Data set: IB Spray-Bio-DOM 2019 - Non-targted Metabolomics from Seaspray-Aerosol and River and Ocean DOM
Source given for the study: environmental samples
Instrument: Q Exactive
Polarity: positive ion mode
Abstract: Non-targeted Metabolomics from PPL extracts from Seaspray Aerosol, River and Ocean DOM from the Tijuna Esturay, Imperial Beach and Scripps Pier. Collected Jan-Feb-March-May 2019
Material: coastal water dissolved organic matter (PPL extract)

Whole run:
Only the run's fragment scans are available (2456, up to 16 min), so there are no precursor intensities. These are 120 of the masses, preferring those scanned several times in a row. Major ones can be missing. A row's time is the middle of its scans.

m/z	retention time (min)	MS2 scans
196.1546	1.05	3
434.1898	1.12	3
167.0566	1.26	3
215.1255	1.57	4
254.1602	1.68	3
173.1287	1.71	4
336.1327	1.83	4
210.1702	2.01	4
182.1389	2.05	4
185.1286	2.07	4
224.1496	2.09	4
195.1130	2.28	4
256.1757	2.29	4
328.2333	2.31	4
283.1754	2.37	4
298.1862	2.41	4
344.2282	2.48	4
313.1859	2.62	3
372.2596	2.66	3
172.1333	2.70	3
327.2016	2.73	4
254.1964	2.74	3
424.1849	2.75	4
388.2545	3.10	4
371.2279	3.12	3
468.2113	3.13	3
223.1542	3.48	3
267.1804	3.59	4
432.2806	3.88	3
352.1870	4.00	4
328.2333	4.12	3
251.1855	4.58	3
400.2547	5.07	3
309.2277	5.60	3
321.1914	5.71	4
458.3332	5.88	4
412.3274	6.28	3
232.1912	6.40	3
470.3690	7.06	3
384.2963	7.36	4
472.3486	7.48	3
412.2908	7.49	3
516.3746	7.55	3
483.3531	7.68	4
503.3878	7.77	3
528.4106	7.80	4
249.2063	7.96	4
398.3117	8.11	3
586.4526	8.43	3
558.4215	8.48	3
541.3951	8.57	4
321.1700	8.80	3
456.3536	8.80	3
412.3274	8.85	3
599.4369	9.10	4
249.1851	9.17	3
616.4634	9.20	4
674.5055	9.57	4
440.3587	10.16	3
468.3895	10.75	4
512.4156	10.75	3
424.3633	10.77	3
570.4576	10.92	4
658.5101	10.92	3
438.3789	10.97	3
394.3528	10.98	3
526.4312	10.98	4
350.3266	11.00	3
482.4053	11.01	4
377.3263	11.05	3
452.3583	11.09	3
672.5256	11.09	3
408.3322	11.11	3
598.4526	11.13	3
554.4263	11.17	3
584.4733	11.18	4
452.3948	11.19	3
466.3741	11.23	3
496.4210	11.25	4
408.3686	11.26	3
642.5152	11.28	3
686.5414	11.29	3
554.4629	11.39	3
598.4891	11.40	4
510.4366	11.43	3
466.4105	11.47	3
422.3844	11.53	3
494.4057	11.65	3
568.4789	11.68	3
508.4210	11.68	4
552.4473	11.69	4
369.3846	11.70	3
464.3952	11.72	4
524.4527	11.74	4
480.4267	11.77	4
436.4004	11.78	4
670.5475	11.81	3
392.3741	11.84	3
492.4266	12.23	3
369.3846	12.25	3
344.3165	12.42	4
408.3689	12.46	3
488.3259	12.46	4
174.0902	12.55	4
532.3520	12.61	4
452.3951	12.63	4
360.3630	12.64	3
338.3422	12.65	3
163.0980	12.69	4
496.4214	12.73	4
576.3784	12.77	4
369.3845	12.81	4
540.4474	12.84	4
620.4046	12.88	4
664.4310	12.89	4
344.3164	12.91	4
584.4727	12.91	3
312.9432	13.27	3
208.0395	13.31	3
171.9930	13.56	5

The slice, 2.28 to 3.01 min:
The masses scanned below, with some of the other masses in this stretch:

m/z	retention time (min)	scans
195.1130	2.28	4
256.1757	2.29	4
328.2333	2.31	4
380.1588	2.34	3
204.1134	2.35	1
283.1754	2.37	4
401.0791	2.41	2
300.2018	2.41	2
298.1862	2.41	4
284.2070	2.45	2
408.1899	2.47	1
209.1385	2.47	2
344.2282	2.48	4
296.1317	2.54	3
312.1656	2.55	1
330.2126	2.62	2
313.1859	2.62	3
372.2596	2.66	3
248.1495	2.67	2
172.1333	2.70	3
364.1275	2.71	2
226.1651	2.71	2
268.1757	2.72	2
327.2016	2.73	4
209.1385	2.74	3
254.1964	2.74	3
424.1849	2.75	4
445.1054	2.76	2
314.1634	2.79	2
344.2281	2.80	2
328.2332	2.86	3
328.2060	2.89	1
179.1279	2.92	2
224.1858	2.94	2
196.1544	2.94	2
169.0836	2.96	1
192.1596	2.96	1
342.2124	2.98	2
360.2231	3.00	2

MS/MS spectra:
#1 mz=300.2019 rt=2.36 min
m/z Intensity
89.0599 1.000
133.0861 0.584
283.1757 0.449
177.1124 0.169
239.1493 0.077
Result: Likely Hexaethylene glycol, OCCOCCOCCOCCOCCOCCO (C12H26O7, [M+NH4]+). Estimated probability 0.77.
Peak formulas, by exact mass:
m/z 89.0599 C4H9O2+ (piece *CCOCCO)
m/z 239.1493 C10H23O6+ (piece *OCCOCCOCCOCCOCCO)
m/z 283.1757 C12H27O7+ loss of NH3
Ranked candidates for C12H26O7 [M+NH4]+:
Hexaethylene glycol, OCCOCCOCCOCCOCCOCCO (0.77)
something else (0.23)

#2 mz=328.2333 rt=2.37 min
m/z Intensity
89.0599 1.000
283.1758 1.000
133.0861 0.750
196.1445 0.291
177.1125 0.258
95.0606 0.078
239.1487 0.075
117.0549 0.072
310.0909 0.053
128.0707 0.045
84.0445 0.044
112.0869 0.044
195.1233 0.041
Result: [M+NH4]+ of C14H30O7; best candidate, uncertain: CCOCCOCCOCCOCCOCCOCCO. Estimated probability 0.60.
Peak formulas, by exact mass:
m/z 89.0599 C4H9O2+
m/z 117.0549 C5H9O3+
m/z 177.1125 C8H17O4+
m/z 195.1233 C8H19O5+
m/z 239.1487 C10H23O6+ loss of C4H11NO
m/z 283.1758 C12H27O7+ loss of C2H7N
Ranked candidates for C14H30O7 [M+NH4]+:
CCOCCOCCOCCOCCOCCOCCO (0.60)
something else (0.40)

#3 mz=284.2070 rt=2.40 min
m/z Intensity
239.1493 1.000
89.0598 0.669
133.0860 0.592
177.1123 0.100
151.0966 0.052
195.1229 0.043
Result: [M+NH4]+ of C12H26O6; best candidate, uncertain: 3,6,9,12,15-Pentaoxaheptadecan-1-ol, CCOCCOCCOCCOCCOCCO. Estimated probability 0.55.
Peak formulas, by exact mass:
m/z 89.0598 C4H9O2+
m/z 151.0966 C6H15O4+
m/z 195.1229 C8H19O5+ loss of C4H11NO
m/z 239.1493 C10H23O6+ loss of C2H7N
Ranked candidates for C12H26O6 [M+NH4]+:
3,6,9,12,15-Pentaoxaheptadecan-1-ol, CCOCCOCCOCCOCCOCCO (0.55)
something else (0.45)

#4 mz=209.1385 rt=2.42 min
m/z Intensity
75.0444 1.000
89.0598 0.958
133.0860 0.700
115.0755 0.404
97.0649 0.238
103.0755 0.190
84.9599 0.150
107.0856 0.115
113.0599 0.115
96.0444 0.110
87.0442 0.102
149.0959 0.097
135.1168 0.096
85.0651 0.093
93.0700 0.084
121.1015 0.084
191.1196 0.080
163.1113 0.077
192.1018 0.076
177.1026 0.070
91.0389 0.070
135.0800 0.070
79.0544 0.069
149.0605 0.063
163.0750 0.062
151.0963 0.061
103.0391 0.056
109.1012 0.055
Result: Likely formula C9H20O5 ([M+H]+, ion C9H21O5+). Estimated probability 0.86.
Peak formulas, by exact mass:
m/z 75.0444 C3H7O2+
m/z 79.0544 C6H7+
m/z 85.0651 C5H9O+
m/z 87.0442 C4H7O2+
m/z 89.0598 C4H9O2+
m/z 91.0389 C3H7O3+
m/z 93.0700 C7H9+
m/z 97.0649 C6H9O+
m/z 103.0391 C4H7O3+
m/z 103.0755 C5H11O2+
m/z 107.0856 C8H11+
m/z 109.1012 C8H13+
m/z 113.0599 C6H9O2+
m/z 115.0755 C6H11O2+
m/z 151.0963 C6H15O4+ loss of C3H6O

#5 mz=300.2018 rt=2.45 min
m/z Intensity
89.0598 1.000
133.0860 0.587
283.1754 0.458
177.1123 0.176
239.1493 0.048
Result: Likely Hexaethylene glycol, OCCOCCOCCOCCOCCOCCO (C12H26O7, [M+NH4]+). Estimated probability 0.77.
Peak formulas, by exact mass:
m/z 89.0598 C4H9O2+ (piece *CCOCCO)
m/z 239.1493 C10H23O6+ (piece *OCCOCCOCCOCCOCCO)
m/z 283.1754 C12H27O7+ loss of NH3
Ranked candidates for C12H26O7 [M+NH4]+:
Hexaethylene glycol, OCCOCCOCCOCCOCCOCCO (0.77)
something else (0.23)

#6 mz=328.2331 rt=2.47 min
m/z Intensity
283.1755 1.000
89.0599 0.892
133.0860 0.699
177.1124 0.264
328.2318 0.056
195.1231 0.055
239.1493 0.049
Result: [M+NH4]+ of C14H30O7; best candidate, uncertain: CCOCCOCCOCCOCCOCCOCCO. Estimated probability 0.63.
Peak formulas, by exact mass:
m/z 89.0599 C4H9O2+
m/z 177.1124 C8H17O4+
m/z 195.1231 C8H19O5+
m/z 239.1493 C10H23O6+ loss of C4H11NO
m/z 283.1755 C12H27O7+ loss of C2H7N
m/z 328.2318 C14H34NO7+ (precursor)
Ranked candidates for C14H30O7 [M+NH4]+:
CCOCCOCCOCCOCCOCCOCCO (0.63)
something else (0.37)

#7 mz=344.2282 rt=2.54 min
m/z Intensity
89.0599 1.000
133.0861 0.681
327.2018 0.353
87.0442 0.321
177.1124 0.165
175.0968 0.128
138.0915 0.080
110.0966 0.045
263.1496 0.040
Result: [M+NH4]+ of C14H30O8; best candidate, uncertain: heptaethylene glycol, OCCOCCOCCOCCOCCOCCOCCO. Estimated probability 0.55.
Peak formulas, by exact mass:
m/z 87.0442 C4H7O2+
m/z 89.0599 C4H9O2+
m/z 175.0968 C8H15O4+
m/z 177.1124 C8H17O4+
m/z 263.1496 C12H23O6+
m/z 327.2018 C14H31O8+ loss of NH3
Ranked candidates for C14H30O8 [M+NH4]+:
heptaethylene glycol, OCCOCCOCCOCCOCCOCCOCCO (0.55)
something else (0.45)

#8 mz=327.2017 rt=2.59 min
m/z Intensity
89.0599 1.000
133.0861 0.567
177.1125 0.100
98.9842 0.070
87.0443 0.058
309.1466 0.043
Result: [M+H]+ of C14H30O8; a weak lead is heptaethylene glycol, OCCOCCOCCOCCOCCOCCOCCO or something close to it. Estimated probability 0.68.
Peak formulas, by exact mass:
m/z 87.0443 C4H7O2+
m/z 89.0599 C4H9O2+
m/z 177.1125 C8H17O4+
Ranked candidates for C14H30O8 [M+H]+:
heptaethylene glycol, OCCOCCOCCOCCOCCOCCOCCO (0.13)
something else (0.87)

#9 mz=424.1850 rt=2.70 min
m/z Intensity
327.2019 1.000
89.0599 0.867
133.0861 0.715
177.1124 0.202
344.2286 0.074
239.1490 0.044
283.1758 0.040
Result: [M+NH4]+ of C14H30O11S; best candidate, uncertain: O=S(=O)(O)OCCOCCOCCOCCOCCOCCOCCO. Estimated probability 0.69.
Peak formulas, by exact mass:
m/z 89.0599 C4H9O2+
m/z 177.1124 C8H17O4+
m/z 239.1490 C10H23O6+
m/z 283.1758 C12H27O7+
m/z 327.2019 C14H31O8+ loss of H3NO3S
Ranked candidates for C14H30O11S [M+NH4]+:
O=S(=O)(O)OCCOCCOCCOCCOCCOCCOCCO (0.69)
something else (0.31)

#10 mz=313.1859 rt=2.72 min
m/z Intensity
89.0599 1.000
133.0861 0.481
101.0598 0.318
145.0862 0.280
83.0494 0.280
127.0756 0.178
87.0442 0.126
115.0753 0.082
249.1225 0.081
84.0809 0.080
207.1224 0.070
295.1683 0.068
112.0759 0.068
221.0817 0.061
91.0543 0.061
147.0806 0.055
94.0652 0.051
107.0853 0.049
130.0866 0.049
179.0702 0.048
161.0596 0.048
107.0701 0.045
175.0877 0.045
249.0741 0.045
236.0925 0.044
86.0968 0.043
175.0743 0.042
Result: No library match. Candidate ion formulas, none certain: C13H29O8+ 0.50. Small ions: 112.0759 C6H10NO+, 101.0598 C5H9O2+, 94.0652 C6H8N+, 91.0543 C7H7+, 89.0599 C4H9O2+, 87.0442 C4H7O2+, 84.0809 C5H10N+, 83.0494 C5H7O+.

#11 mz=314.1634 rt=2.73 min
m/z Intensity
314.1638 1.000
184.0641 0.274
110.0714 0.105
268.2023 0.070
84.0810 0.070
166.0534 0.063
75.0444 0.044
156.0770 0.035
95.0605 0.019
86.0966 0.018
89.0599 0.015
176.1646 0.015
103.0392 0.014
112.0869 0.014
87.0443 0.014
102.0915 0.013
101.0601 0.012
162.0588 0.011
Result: Ion formula probably C12H28NO6S+. Estimated probability 0.51.
Peak formulas, by exact mass:
m/z 75.0444 C3H7O2+
m/z 84.0810 C5H10N+
m/z 86.0966 C5H12N+
m/z 87.0443 C4H7O2+
m/z 89.0599 C4H9O2+
m/z 101.0601 C5H9O2+
m/z 102.0915 C5H12NO+
m/z 103.0392 C4H7O3+
m/z 162.0588 C6H12NO2S+
m/z 166.0534 C5H12NO3S+
m/z 176.1646 C9H22NO2+
m/z 184.0641 C5H14NO4S+
m/z 314.1638 C12H28NO6S+ (precursor)

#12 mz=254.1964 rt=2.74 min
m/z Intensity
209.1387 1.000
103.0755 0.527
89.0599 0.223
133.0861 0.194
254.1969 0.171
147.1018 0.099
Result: Likely formula C11H24O5 ([M+NH4]+, ion C11H28NO5+). Estimated probability 0.78.
Peak formulas, by exact mass:
m/z 89.0599 C4H9O2+
m/z 103.0755 C5H11O2+
m/z 209.1387 C9H21O5+ loss of C2H7N
m/z 254.1969 C11H28NO5+ (precursor)
Ranked candidates for C11H24O5 [M+NH4]+:
1-[2-[2-(2-ethoxyethoxy)ethoxy]ethoxy]-2-methoxyethane, CCOCCOCCOCCOCCOC (0.21)
something else (0.79)

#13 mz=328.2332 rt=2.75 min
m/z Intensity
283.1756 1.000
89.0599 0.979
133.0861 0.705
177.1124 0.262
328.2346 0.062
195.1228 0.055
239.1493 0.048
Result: [M+NH4]+ of C14H30O7; best candidate, uncertain: CCOCCOCCOCCOCCOCCOCCO. Estimated probability 0.63. Likely class: Organooxygen compounds.
Peak formulas, by exact mass:
m/z 89.0599 C4H9O2+
m/z 177.1124 C8H17O4+
m/z 195.1228 C8H19O5+
m/z 239.1493 C10H23O6+ loss of C4H11NO
m/z 283.1756 C12H27O7+ loss of C2H7N
m/z 328.2346 C14H34NO7+ (precursor)
Ranked candidates for C14H30O7 [M+NH4]+:
CCOCCOCCOCCOCCOCCOCCO (0.63)
something else (0.37)

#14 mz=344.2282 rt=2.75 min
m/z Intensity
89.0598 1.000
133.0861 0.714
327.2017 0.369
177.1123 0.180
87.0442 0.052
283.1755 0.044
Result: Appears at about the same time as scan 8, and the two masses fit one molecule, C14H30O8, as [M+H]+ there and [M+NH4]+ here. [M+NH4]+ of C14H30O8; best candidate, uncertain: heptaethylene glycol, OCCOCCOCCOCCOCCOCCOCCO. Estimated probability 0.56.
Peak formulas, by exact mass:
m/z 87.0442 C4H7O2+
m/z 89.0598 C4H9O2+
m/z 177.1123 C8H17O4+
m/z 283.1755 C12H27O7+ loss of C2H7NO
m/z 327.2017 C14H31O8+ loss of NH3
Ranked candidates for C14H30O8 [M+NH4]+:
heptaethylene glycol, OCCOCCOCCOCCOCCOCCOCCO (0.56)
something else (0.44)

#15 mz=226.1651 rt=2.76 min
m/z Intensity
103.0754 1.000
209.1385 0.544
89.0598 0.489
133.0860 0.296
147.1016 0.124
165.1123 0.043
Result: Likely COCCOCCOCCOCCO (C9H20O5, [M+NH4]+). Estimated probability 0.81.
Peak formulas, by exact mass:
m/z 89.0598 C4H9O2+
m/z 103.0754 C5H11O2+ (piece *CCOCCOC)
m/z 147.1016 C7H15O3+ (piece *CCOCCOCCOC)
m/z 165.1123 C7H17O4+ loss of C2H7NO
m/z 209.1385 C9H21O5+ loss of NH3
Ranked candidates for C9H20O5 [M+NH4]+:
COCCOCCOCCOCCO (0.81)
something else (0.19)

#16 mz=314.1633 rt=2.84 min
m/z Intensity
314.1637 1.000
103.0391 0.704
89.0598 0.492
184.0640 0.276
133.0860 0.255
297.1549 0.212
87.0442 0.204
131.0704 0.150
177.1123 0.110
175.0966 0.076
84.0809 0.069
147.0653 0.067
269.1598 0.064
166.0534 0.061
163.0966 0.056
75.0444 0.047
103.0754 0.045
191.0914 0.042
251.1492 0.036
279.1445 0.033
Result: Ion formula probably C12H28NO6S+. Estimated probability 0.82.
Peak formulas, by exact mass:
m/z 75.0444 C3H7O2+
m/z 84.0809 C5H10N+
m/z 87.0442 C4H7O2+
m/z 89.0598 C4H9O2+
m/z 103.0391 C4H7O3+
m/z 103.0754 C5H11O2+
m/z 131.0704 C6H11O3+
m/z 147.0653 C6H11O4+
m/z 163.0966 C7H15O4+
m/z 166.0534 C5H12NO3S+
m/z 175.0966 C8H15O4+
m/z 177.1123 C8H17O4+
m/z 184.0640 C5H14NO4S+
m/z 191.0914 C8H15O5+
m/z 251.1492 C11H23O6+ loss of CH5NS
m/z 314.1637 C12H28NO6S+ (precursor)

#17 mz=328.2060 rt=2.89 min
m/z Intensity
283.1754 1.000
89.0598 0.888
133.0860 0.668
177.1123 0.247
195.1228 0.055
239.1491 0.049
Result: Likely heptaethylene glycol, OCCOCCOCCOCCOCCOCCOCCO (C14H30O8, [M+H]+). The selected precursor is its M+1 isotope peak. Estimated probability 0.85.

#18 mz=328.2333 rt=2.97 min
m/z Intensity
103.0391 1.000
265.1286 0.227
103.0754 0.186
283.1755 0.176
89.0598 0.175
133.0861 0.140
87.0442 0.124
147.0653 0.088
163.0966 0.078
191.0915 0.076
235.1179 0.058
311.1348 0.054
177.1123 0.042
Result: Likely formula C14H30O7 ([M+NH4]+, ion C14H34NO7+). Estimated probability 0.87.
Peak formulas, by exact mass:
m/z 87.0442 C4H7O2+
m/z 89.0598 C4H9O2+
m/z 103.0391 C4H7O3+
m/z 103.0754 C5H11O2+
m/z 147.0653 C6H11O4+
m/z 163.0966 C7H15O4+
m/z 177.1123 C8H17O4+
m/z 283.1755 C12H27O7+ loss of C2H7N

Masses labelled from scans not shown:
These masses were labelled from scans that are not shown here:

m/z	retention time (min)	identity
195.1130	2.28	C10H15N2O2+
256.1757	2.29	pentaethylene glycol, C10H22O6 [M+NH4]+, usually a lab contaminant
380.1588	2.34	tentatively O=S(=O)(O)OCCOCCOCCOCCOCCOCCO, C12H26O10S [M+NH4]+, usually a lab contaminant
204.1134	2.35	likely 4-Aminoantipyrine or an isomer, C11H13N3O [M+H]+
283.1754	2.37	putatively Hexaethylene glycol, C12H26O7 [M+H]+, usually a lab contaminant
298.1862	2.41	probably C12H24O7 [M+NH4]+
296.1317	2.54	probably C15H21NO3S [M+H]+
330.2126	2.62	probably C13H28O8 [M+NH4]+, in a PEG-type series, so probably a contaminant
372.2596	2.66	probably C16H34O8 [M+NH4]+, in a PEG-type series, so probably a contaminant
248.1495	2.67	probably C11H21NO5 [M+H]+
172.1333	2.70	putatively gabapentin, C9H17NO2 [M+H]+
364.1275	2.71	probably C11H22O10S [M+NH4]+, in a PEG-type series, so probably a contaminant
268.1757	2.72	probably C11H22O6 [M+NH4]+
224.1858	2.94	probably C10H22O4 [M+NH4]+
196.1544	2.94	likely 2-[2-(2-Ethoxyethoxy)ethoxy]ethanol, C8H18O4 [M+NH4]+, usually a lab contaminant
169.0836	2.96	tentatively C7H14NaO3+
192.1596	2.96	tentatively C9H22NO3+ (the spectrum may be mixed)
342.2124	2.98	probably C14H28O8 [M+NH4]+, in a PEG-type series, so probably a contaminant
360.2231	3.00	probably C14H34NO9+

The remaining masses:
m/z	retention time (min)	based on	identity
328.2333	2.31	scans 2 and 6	tentatively CCOCCOCCOCCOCCOCCOCCO, C14H30O7 [M+NH4]+, usually a lab contaminant
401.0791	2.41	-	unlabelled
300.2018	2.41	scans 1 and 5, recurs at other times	likely Hexaethylene glycol, C12H26O7 [M+NH4]+, usually a lab contaminant (perhaps background, or a peak's tail)
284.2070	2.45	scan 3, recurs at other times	tentatively 3,6,9,12,15-Pentaoxaheptadecan-1-ol, C12H26O6 [M+NH4]+, usually a lab contaminant (perhaps background, or a peak's tail)
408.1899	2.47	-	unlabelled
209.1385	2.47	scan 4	probably C9H20O5 [M+H]+
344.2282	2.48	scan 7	tentatively heptaethylene glycol, C14H30O8 [M+NH4]+, usually a lab contaminant
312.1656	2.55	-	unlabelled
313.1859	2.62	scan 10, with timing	probably [M+H]+ of the molecule that gives 330.2126 (C13H28O8), in a PEG-type series, so probably a contaminant
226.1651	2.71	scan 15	likely COCCOCCOCCOCCO, C9H20O5 [M+NH4]+, usually a lab contaminant
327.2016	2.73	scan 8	tentatively heptaethylene glycol or an isomer, C14H30O8 [M+H]+, usually a lab contaminant
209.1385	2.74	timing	probably [M+H]+ of the molecule that gives 226.1651 (likely COCCOCCOCCOCCO), usually a lab contaminant
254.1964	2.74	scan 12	probably C11H24O5 [M+NH4]+
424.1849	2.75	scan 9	tentatively O=S(=O)(O)OCCOCCOCCOCCOCCOCCOCCO, C14H30O11S [M+NH4]+, usually a lab contaminant
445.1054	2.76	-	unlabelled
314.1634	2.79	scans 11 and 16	tentatively C12H28NO6S+
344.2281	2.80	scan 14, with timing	probably [M+NH4]+ of the molecule that gives 327.2016 (tentatively heptaethylene glycol or an isomer), usually a lab contaminant
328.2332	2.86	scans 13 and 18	tentatively CCOCCOCCOCCOCCOCCOCCO, C14H30O7 [M+NH4]+, usually a lab contaminant
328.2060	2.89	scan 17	perhaps an isotope peak of C14H31O8+
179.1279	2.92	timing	probably [M+H]+ of the molecule that gives 196.1544 (likely 2-[2-(2-Ethoxyethoxy)ethoxy]ethanol), usually a lab contaminant

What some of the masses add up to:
- At 2.62 min, 2 masses probably come from one molecule, C13H28O8, in a PEG-type series, so probably a contaminant: 330.2126 [M+NH4]+ and 313.1859 [M+H]+.
- At 2.71 min, 2 masses probably come from one molecule, likely COCCOCCOCCOCCO (C9H20O5), usually a lab contaminant: 226.1651 [M+NH4]+ and 209.1385 [M+H]+.
- At 2.73 min, 2 masses probably come from one molecule, tentatively heptaethylene glycol or an isomer (C14H30O8), usually a lab contaminant: 327.2016 [M+H]+ and 344.2281 [M+NH4]+.
- At 2.94 min, 2 masses probably come from one molecule, likely 2-[2-(2-Ethoxyethoxy)ethoxy]ethanol (C8H18O4), usually a lab contaminant: 196.1544 [M+NH4]+ and 179.1279 [M+H]+.